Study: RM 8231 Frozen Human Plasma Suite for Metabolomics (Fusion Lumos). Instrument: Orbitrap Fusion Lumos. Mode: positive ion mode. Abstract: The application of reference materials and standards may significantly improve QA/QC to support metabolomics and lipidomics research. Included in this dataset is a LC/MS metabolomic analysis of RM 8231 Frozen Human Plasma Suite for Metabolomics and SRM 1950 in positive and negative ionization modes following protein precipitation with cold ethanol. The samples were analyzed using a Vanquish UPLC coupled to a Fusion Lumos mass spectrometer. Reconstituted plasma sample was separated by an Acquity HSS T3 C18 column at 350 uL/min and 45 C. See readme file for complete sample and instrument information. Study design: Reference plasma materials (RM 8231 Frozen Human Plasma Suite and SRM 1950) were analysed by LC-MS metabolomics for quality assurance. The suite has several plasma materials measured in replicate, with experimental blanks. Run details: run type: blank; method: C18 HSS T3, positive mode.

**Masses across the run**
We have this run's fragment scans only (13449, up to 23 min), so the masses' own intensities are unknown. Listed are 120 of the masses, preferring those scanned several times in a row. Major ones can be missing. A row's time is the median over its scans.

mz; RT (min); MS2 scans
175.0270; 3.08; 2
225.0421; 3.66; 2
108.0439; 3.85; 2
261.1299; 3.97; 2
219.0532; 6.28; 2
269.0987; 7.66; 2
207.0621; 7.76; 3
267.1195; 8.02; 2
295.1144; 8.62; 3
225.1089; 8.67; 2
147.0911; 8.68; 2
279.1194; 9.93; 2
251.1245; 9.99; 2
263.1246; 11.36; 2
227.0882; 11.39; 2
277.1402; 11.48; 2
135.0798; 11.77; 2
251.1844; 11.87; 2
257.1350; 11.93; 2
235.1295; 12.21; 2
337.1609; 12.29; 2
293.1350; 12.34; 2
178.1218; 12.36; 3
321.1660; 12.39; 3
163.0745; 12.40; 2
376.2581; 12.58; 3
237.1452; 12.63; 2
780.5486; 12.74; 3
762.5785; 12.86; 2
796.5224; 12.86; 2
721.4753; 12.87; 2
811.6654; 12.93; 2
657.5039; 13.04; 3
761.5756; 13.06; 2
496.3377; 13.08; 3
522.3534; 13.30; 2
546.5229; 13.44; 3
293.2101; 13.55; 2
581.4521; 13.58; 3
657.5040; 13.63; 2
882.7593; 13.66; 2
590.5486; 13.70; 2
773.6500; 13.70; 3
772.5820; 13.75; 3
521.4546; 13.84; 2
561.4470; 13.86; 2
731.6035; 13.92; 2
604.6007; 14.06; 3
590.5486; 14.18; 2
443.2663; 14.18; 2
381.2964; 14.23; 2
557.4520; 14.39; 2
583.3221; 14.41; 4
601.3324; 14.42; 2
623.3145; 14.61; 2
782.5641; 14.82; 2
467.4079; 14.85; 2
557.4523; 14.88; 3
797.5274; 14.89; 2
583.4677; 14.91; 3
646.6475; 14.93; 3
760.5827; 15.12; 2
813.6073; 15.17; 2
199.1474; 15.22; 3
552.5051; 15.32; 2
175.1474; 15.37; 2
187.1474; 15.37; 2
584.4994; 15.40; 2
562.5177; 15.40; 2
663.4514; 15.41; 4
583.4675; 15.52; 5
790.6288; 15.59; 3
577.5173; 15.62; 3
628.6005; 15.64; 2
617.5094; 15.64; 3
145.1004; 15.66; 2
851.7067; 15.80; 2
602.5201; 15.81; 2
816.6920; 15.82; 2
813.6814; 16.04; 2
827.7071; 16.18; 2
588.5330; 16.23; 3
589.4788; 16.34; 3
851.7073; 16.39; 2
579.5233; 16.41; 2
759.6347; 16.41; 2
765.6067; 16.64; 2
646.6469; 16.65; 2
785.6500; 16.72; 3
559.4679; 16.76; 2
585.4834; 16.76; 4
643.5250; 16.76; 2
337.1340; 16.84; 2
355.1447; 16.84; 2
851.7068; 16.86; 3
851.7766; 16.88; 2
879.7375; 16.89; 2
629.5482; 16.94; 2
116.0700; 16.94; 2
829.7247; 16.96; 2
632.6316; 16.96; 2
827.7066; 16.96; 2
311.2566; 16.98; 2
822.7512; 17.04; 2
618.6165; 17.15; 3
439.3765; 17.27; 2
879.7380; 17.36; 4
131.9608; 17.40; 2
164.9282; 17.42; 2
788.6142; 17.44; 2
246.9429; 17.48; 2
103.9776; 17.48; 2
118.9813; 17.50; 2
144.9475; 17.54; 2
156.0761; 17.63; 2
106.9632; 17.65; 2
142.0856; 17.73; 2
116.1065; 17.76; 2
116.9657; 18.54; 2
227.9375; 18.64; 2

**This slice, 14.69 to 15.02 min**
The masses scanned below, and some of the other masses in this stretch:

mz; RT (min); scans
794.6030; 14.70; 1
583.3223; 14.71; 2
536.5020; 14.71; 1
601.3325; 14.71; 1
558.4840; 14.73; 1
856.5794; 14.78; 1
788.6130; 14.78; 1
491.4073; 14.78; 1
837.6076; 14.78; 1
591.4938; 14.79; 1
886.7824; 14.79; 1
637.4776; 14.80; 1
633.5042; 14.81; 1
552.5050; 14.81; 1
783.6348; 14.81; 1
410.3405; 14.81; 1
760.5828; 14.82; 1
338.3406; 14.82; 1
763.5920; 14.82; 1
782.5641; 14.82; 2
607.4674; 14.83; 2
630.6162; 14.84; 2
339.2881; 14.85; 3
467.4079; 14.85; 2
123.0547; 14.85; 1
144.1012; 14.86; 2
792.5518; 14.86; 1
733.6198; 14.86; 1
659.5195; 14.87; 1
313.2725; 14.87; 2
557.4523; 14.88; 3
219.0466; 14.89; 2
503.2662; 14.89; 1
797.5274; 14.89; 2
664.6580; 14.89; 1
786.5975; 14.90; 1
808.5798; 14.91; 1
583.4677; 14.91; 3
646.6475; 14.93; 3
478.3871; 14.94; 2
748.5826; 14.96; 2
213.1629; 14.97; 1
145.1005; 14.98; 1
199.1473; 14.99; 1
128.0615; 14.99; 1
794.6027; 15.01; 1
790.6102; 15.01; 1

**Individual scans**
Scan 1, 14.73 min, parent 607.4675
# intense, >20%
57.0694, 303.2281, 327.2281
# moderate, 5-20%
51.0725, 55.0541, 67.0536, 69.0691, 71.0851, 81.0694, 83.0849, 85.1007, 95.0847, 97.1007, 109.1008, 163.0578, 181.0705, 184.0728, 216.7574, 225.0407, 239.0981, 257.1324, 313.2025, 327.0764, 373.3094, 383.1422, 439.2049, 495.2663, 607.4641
Ion formula probably C35H68KO5+. This ion alone may not settle the call. (p = 0.57).
Fragment ions: 55.0541 = C4H7+; 57.0694 = C4H9+; 67.0536 = C5H7+; 69.0691 = C5H9+; 71.0851 = C5H11+; 81.0694 = C6H9+; 83.0849 = C6H11+; 85.1007 = C6H13+; 95.0847 = C7H11+; 97.1007 = C7H13+; 109.1008 = C8H13+; 327.2281 = C17H36KO3+; 607.4641 = C35H68KO5+ (precursor)

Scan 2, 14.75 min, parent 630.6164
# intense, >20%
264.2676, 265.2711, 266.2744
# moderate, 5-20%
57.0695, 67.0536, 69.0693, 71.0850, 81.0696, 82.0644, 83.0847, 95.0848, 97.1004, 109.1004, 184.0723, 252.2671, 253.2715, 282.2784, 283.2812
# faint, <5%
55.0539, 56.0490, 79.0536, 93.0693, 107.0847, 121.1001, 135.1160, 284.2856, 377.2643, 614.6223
Cer 18:1;O2/24:1, C42H81NO3, [M+H-H2O]+; ceramide by its class-specific fragments.
Fragment ions: 55.0539 = C4H7+; 56.0490 = C3H6N+; 57.0695 = C4H9+; 67.0536 = C5H7+; 69.0693 = C5H9+; 71.0850 = C5H11+; 81.0696 = C6H9+; 82.0644 = C5H8N+; 83.0847 = C6H11+; 95.0848 = C7H11+; 97.1004 = C7H13+; 109.1004 = C8H13+; 121.1001 = C9H13+; 252.2671 = C17H34N+; 264.2676 = C18H34N+

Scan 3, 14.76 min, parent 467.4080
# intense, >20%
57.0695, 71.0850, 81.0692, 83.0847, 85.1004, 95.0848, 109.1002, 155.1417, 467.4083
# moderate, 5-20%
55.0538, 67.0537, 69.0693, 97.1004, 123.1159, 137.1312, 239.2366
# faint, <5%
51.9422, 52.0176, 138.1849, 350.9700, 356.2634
Ion formula probably C29H55O4+.
Fragment ions: 55.0538 = C4H7+; 57.0695 = C4H9+; 67.0537 = C5H7+; 69.0693 = C5H9+; 71.0850 = C5H11+; 81.0692 = C6H9+; 83.0847 = C6H11+; 85.1004 = C6H13+; 95.0848 = C7H11+; 97.1004 = C7H13+; 109.1002 = C8H13+; 123.1159 = C9H15+; 137.1312 = C10H17+; 155.1417 = C10H19O+; 467.4083 = C29H55O4+ (precursor)

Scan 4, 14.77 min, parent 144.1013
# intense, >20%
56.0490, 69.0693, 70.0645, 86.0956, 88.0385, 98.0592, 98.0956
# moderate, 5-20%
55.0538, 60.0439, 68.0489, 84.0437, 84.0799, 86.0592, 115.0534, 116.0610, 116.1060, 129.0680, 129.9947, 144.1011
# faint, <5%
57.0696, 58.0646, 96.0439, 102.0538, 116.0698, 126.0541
Ion formula C7H14NO2+; adduct and structure open. (p = 0.99).
Fragment ions: 55.0538 = C4H7+ (loss of C3H7NO2); 56.0490 = C3H6N+ (loss of C4H8O2); 57.0696 = C4H9+ (loss of C3H5NO2); 58.0646 = C3H8N+ (loss of C4H6O2); 60.0439 = C2H6NO+ (loss of C5H8O); 68.0489 = C4H6N+ (loss of C3H8O2); 69.0693 = C5H9+ (loss of C2H5NO2); 70.0645 = C4H8N+ (loss of C3H6O2); 84.0437 = C4H6NO+ (loss of C3H8O); 84.0799 = C5H10N+ (loss of C2H4O2); 86.0592 = C4H8NO+ (loss of C3H6O); 86.0956 = C5H12N+ (loss of C2H2O2); 88.0385 = C3H6NO2+ (loss of C4H8); 96.0439 = C5H6NO+; 98.0592 = C5H8NO+ (loss of C2H6O); 98.0956 = C6H12N+ (loss of CH2O2); 116.1060 = C6H14NO+ (loss of CO); 144.1011 = C7H14NO2+ (precursor)

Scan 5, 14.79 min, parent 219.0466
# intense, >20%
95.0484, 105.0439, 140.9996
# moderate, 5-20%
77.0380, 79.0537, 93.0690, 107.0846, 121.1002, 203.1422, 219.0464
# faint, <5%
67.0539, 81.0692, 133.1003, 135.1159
[M+H]+ of C12H10O2S: Diphenylsulfone, O=S(=O)(c1ccccc1)c1ccccc1. (p = 0.94). Likely class: Benzene and substituted derivatives.
Fragment ions: 77.0380 = C6H5+ phenyl; 79.0537 = C6H7+ (piece *c1ccccc1); 95.0484 = C6H7O+; 140.9996 = C6H5O2S+ (piece *S(=O)(=O)c1ccccc1); 219.0464 = C12H11O2S+ (precursor)
Structure candidates for C12H10O2S [M+H]+, most likely first: Diphenylsulfone, O=S(=O)(c1ccccc1)c1ccccc1: 94%; something else: 6%

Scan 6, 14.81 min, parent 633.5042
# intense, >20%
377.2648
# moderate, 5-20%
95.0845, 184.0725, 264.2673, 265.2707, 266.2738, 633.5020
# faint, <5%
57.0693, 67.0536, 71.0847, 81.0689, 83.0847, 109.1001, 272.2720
Ion formula probably C37H70NaO6+. The call may need more than this one scan. (p = 0.53).
Fragment ions: 81.0689 = C6H9+; 83.0847 = C6H11+; 95.0845 = C7H11+; 377.2648 = C21H38NaO4+; 633.5020 = C37H70NaO6+ (precursor)

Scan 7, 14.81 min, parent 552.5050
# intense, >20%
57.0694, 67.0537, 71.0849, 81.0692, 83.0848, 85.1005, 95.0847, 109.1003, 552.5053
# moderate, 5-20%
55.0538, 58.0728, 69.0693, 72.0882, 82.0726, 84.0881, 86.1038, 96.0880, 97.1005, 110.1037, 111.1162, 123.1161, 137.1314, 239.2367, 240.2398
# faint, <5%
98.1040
Ion formula probably C35H67O4+.

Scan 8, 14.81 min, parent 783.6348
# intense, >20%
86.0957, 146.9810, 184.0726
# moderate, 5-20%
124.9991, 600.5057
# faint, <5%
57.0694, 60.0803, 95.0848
Likely formula C45H87N2O6P ([M+H]+, ion C45H88N2O6P+). (p = 0.93).
Fragment ions: 86.0957 = C5H12N+; 124.9991 = C2H6O4P+; 184.0726 = C5H15NO4P+; 600.5057 = C35H71NO4P+

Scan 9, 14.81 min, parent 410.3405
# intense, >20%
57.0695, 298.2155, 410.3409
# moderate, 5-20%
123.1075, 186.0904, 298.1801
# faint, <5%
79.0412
Ion formula C28H44NO+; adduct and structure open.

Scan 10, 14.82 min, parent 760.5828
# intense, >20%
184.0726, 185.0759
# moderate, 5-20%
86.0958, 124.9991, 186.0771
Lipid: PC 34:1 (C42H82NO8P, [M+H]+). Sum composition; the individual chains are not resolved.
Fragment ions: 86.0958 = C5H12N+; 124.9991 = C2H6O4P+; 184.0726 = C5H15NO4P+

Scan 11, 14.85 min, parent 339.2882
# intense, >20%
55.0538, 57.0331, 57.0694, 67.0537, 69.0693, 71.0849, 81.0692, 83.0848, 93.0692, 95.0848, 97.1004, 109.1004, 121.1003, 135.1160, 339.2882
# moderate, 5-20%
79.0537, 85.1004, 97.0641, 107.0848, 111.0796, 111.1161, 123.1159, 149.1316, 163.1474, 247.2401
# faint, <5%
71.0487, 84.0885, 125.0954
Ion formula C21H39O3+; adduct and structure open. (p = 1.00). Likely class: Glycerolipids.
Fragment ions: 55.0538 = C4H7+; 57.0331 = C3H5O+; 57.0694 = C4H9+; 67.0537 = C5H7+; 69.0693 = C5H9+; 71.0487 = C4H7O+; 71.0849 = C5H11+; 79.0537 = C6H7+; 81.0692 = C6H9+; 83.0848 = C6H11+; 85.1004 = C6H13+; 93.0692 = C7H9+; 95.0848 = C7H11+; 97.0641 = C6H9O+; 97.1004 = C7H13+; 107.0848 = C8H11+; 109.1004 = C8H13+; 111.0796 = C7H11O+; 111.1161 = C8H15+; 121.1003 = C9H13+; 123.1159 = C9H15+; 125.0954 = C8H13O+; 135.1160 = C10H15+; 149.1316 = C11H17+; 163.1474 = C12H19+; 247.2401 = C18H31+ (loss of C3H8O3); 339.2882 = C21H39O3+ (precursor)

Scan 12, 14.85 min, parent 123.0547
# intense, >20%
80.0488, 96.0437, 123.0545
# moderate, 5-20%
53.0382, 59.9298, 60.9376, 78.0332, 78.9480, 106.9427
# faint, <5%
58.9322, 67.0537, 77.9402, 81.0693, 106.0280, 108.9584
[M+H]+ of C6H6N2O: Nicotinamide, NC(=O)c1cccnc1. (p = 0.97). Likely class: Pyridines and derivatives.
Fragment ions: 53.0382 = C4H5+ (loss of C2H2N2O); 78.0332 = C5H4N+ (loss of CH3NO); 80.0488 = C5H6N+ (loss of HNCO); 96.0437 = C5H6NO+ (loss of HCN); 123.0545 = C6H7N2O+ (precursor)
Structure candidates for C6H6N2O [M+H]+, most likely first: Nicotinamide, NC(=O)c1cccnc1: 97%; something else: 3%

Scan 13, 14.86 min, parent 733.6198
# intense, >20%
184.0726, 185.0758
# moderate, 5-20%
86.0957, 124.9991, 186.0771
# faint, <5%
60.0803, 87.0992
Fragments are those of a sphingomyelin. Mass fits SM 36:0;O2, C41H85N2O6P, as [M+H]+.
Fragment ions: 86.0957 = C5H12N+; 124.9991 = C2H6O4P+; 184.0726 = C5H15NO4P+

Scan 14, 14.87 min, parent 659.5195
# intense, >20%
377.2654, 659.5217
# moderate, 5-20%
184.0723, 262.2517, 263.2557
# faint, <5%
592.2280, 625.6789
Ion formula probably C39H72NaO6+. (p = 0.73).
Fragment ions: 377.2654 = C23H37O4+; 659.5217 = C39H72NaO6+ (precursor)

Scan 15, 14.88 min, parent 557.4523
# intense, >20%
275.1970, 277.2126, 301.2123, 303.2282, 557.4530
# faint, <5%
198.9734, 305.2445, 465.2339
Likely formula C34H62O4 ([M+Na]+, ion C34H62NaO4+). (p = 0.97). Likely class: Fatty Acyls.
Fragment ions: 275.1970 = C16H28NaO2+; 277.2126 = C16H30NaO2+; 301.2123 = C18H30NaO2+; 303.2282 = C18H32NaO2+; 305.2445 = C20H33O2+; 557.4530 = C34H62NaO4+ (precursor)
Structure candidates for C34H62O4 [M+Na]+, most likely first: FAHFA 18:2/16:0, CCCCCC=CCC=CCCCCCCCC(=O)OC(CCCCCCCC)CCCCCCC(=O)O: 11%; 9-[(9Z,12Z)-octadeca-9,12-dienoyl]oxyhexadecanoic acid, CCCCCC=CCC=CCCCCCCCC(=O)OC(CCCCCCC)CCCCCCCC(=O)O: 8%; 7-[(9Z,12Z)-octadeca-9,12-dienoyl]oxyhexadecanoic acid, CCCCCC=CCC=CCCCCCCCC(=O)OC(CCCCCCCCC)CCCCCC(=O)O: 7%; 10-[(9Z,12Z)-octadeca-9,12-dienoyl]oxyhexadecanoic acid, CCCCCC=CCC=CCCCCCCCC(=O)OC(CCCCCC)CCCCCCCCC(=O)O: 6%; something else: 68%

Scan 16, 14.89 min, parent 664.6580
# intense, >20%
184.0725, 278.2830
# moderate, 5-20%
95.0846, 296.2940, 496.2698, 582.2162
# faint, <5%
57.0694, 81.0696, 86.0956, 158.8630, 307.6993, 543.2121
Likely the lipid Cer 43:1;O2 (C43H85NO3, [M+H]+). (p = 0.78).
Fragment ions: 57.0694 = C4H9+; 81.0696 = C6H9+; 86.0956 = C5H12N+; 95.0846 = C7H11+; 278.2830 = C19H36N+

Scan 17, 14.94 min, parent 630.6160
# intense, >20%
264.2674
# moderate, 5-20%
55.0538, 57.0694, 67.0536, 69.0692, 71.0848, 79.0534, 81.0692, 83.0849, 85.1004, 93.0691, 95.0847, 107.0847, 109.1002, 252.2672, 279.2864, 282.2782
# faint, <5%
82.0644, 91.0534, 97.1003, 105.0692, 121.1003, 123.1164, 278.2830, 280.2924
Cer 18:1;O2/24:1, C42H81NO3, [M+H-H2O]+; ceramide by its class-specific fragments.
Fragment ions: 55.0538 = C4H7+; 57.0694 = C4H9+; 67.0536 = C5H7+; 69.0692 = C5H9+; 71.0848 = C5H11+; 79.0534 = C6H7+; 81.0692 = C6H9+; 83.0849 = C6H11+; 85.1004 = C6H13+; 93.0691 = C7H9+; 95.0847 = C7H11+; 97.1003 = C7H13+; 107.0847 = C8H11+; 109.1002 = C8H13+; 121.1003 = C9H13+; 252.2672 = C17H34N+; 264.2674 = C18H34N+

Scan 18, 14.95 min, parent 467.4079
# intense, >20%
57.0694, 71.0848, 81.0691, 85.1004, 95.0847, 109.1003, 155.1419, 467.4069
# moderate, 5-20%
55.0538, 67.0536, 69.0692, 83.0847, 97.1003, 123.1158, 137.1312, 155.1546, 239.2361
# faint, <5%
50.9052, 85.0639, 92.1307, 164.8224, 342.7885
Ion formula probably C29H55O4+.
Fragment ions: 55.0538 = C4H7+; 57.0694 = C4H9+; 67.0536 = C5H7+; 69.0692 = C5H9+; 71.0848 = C5H11+; 81.0691 = C6H9+; 83.0847 = C6H11+; 85.1004 = C6H13+; 95.0847 = C7H11+; 97.1003 = C7H13+; 109.1003 = C8H13+; 123.1158 = C9H15+; 137.1312 = C10H17+; 155.1419 = C10H19O+; 239.2361 = C16H31O+; 467.4069 = C29H55O4+ (precursor)

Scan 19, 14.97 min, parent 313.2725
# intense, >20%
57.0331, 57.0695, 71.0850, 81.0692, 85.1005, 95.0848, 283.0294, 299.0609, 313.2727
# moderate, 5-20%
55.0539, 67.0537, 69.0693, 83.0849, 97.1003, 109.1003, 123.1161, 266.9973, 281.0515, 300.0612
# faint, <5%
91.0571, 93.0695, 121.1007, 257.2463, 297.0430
A weak lead: MG 16:0, C19H38O4, [M+H-H2O]+. (p = 0.63).
Fragment ions: 55.0539 = C4H7+; 57.0331 = C3H5O+; 57.0695 = C4H9+; 67.0537 = C5H7+; 69.0693 = C5H9+; 71.0850 = C5H11+; 81.0692 = C6H9+; 83.0849 = C6H11+; 85.1005 = C6H13+; 95.0848 = C7H11+; 97.1003 = C7H13+; 109.1003 = C8H13+; 123.1161 = C9H15+; 313.2727 = C19H37O3+ (precursor)

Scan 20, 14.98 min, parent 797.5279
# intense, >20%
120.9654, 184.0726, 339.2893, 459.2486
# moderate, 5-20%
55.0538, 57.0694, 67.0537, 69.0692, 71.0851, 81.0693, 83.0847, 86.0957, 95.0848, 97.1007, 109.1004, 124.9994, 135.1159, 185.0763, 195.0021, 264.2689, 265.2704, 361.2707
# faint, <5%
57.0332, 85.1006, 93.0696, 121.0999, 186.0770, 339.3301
By mass alone: 135.1159 C10H15+, 109.1004 C8H13+, 97.1007 C7H13+, 95.0848 C7H11+, 86.0957 C5H12N+, 83.0847 C6H11+, 81.0693 C6H9+, 71.0851 C5H11+, 69.0692 C5H9+, 67.0537 C5H7+, 57.0694 C4H9+, 55.0538 C4H7+. Formula: undetermined. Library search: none.

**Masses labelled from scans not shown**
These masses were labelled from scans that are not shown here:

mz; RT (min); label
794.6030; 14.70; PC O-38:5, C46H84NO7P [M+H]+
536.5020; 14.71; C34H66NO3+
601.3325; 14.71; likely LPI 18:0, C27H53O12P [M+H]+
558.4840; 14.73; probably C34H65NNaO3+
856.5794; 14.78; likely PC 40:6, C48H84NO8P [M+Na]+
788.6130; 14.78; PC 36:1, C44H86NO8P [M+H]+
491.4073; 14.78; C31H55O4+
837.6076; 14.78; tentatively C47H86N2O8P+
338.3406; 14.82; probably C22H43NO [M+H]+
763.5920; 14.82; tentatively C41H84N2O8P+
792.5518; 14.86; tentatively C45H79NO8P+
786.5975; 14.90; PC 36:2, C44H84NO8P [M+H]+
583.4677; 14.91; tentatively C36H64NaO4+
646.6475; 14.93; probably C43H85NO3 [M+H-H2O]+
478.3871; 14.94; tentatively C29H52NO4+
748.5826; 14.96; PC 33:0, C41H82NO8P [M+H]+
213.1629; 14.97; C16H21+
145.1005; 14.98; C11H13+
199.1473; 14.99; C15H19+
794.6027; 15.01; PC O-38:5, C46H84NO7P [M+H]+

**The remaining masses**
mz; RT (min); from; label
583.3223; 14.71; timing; probably [M+H-H2O]+ of the molecule that gives 601.3325 (likely LPI 18:0)
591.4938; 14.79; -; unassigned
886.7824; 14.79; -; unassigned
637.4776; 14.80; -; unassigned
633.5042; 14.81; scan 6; tentatively C37H70NaO6+
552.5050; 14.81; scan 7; perhaps an isotope peak of C35H67O4+
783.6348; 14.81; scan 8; probably C45H87N2O6P [M+H]+
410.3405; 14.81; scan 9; probably C28H44NO+
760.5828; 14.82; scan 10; PC 34:1, C42H82NO8P [M+H]+
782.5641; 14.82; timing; probably [M+Na]+ of the molecule that gives 760.5828 (PC 34:1)
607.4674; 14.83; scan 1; tentatively C35H68KO5+
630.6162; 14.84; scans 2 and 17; Cer 18:1;O2/24:1, C42H81NO3 [M+H-H2O]+
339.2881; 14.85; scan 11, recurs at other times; C21H39O3+ (perhaps background, or a peak's tail)
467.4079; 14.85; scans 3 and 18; tentatively C29H55O4+
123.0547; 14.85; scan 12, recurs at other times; Nicotinamide, C6H6N2O [M+H]+ (perhaps background, or a peak's tail)
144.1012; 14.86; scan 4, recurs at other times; C7H14NO2+ (perhaps background, or a peak's tail)
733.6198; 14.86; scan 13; SM 36:0;O2, C41H85N2O6P [M+H]+
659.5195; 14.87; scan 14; tentatively C39H72NaO6+
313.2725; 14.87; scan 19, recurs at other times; tentatively MG 16:0, C19H38O4 [M+H-H2O]+ (perhaps background, or a peak's tail)
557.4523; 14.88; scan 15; probably C34H62O4 [M+Na]+
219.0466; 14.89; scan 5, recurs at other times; Diphenylsulfone, C12H10O2S [M+H]+, usually a lab contaminant (perhaps background, or a peak's tail)
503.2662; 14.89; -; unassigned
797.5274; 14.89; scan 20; unassigned
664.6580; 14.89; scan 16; likely Cer 43:1;O2, C43H85NO3 [M+H]+
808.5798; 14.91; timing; probably [M+Na]+ of the molecule that gives 786.5975 (PC 36:2)
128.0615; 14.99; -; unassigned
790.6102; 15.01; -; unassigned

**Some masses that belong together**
- At 14.71 min, 2 masses probably come from one molecule, likely LPI 18:0 (C27H53O12P): 601.3325 [M+H]+ and 583.3223 [M+H-H2O]+.
- At 14.82 min, 2 masses probably come from one molecule, PC 34:1 (C42H82NO8P): 760.5828 [M+H]+ and 782.5641 [M+Na]+.
- At 14.90 min, 2 masses probably come from one molecule, PC 36:2 (C44H84NO8P): 786.5975 [M+H]+ and 808.5798 [M+Na]+.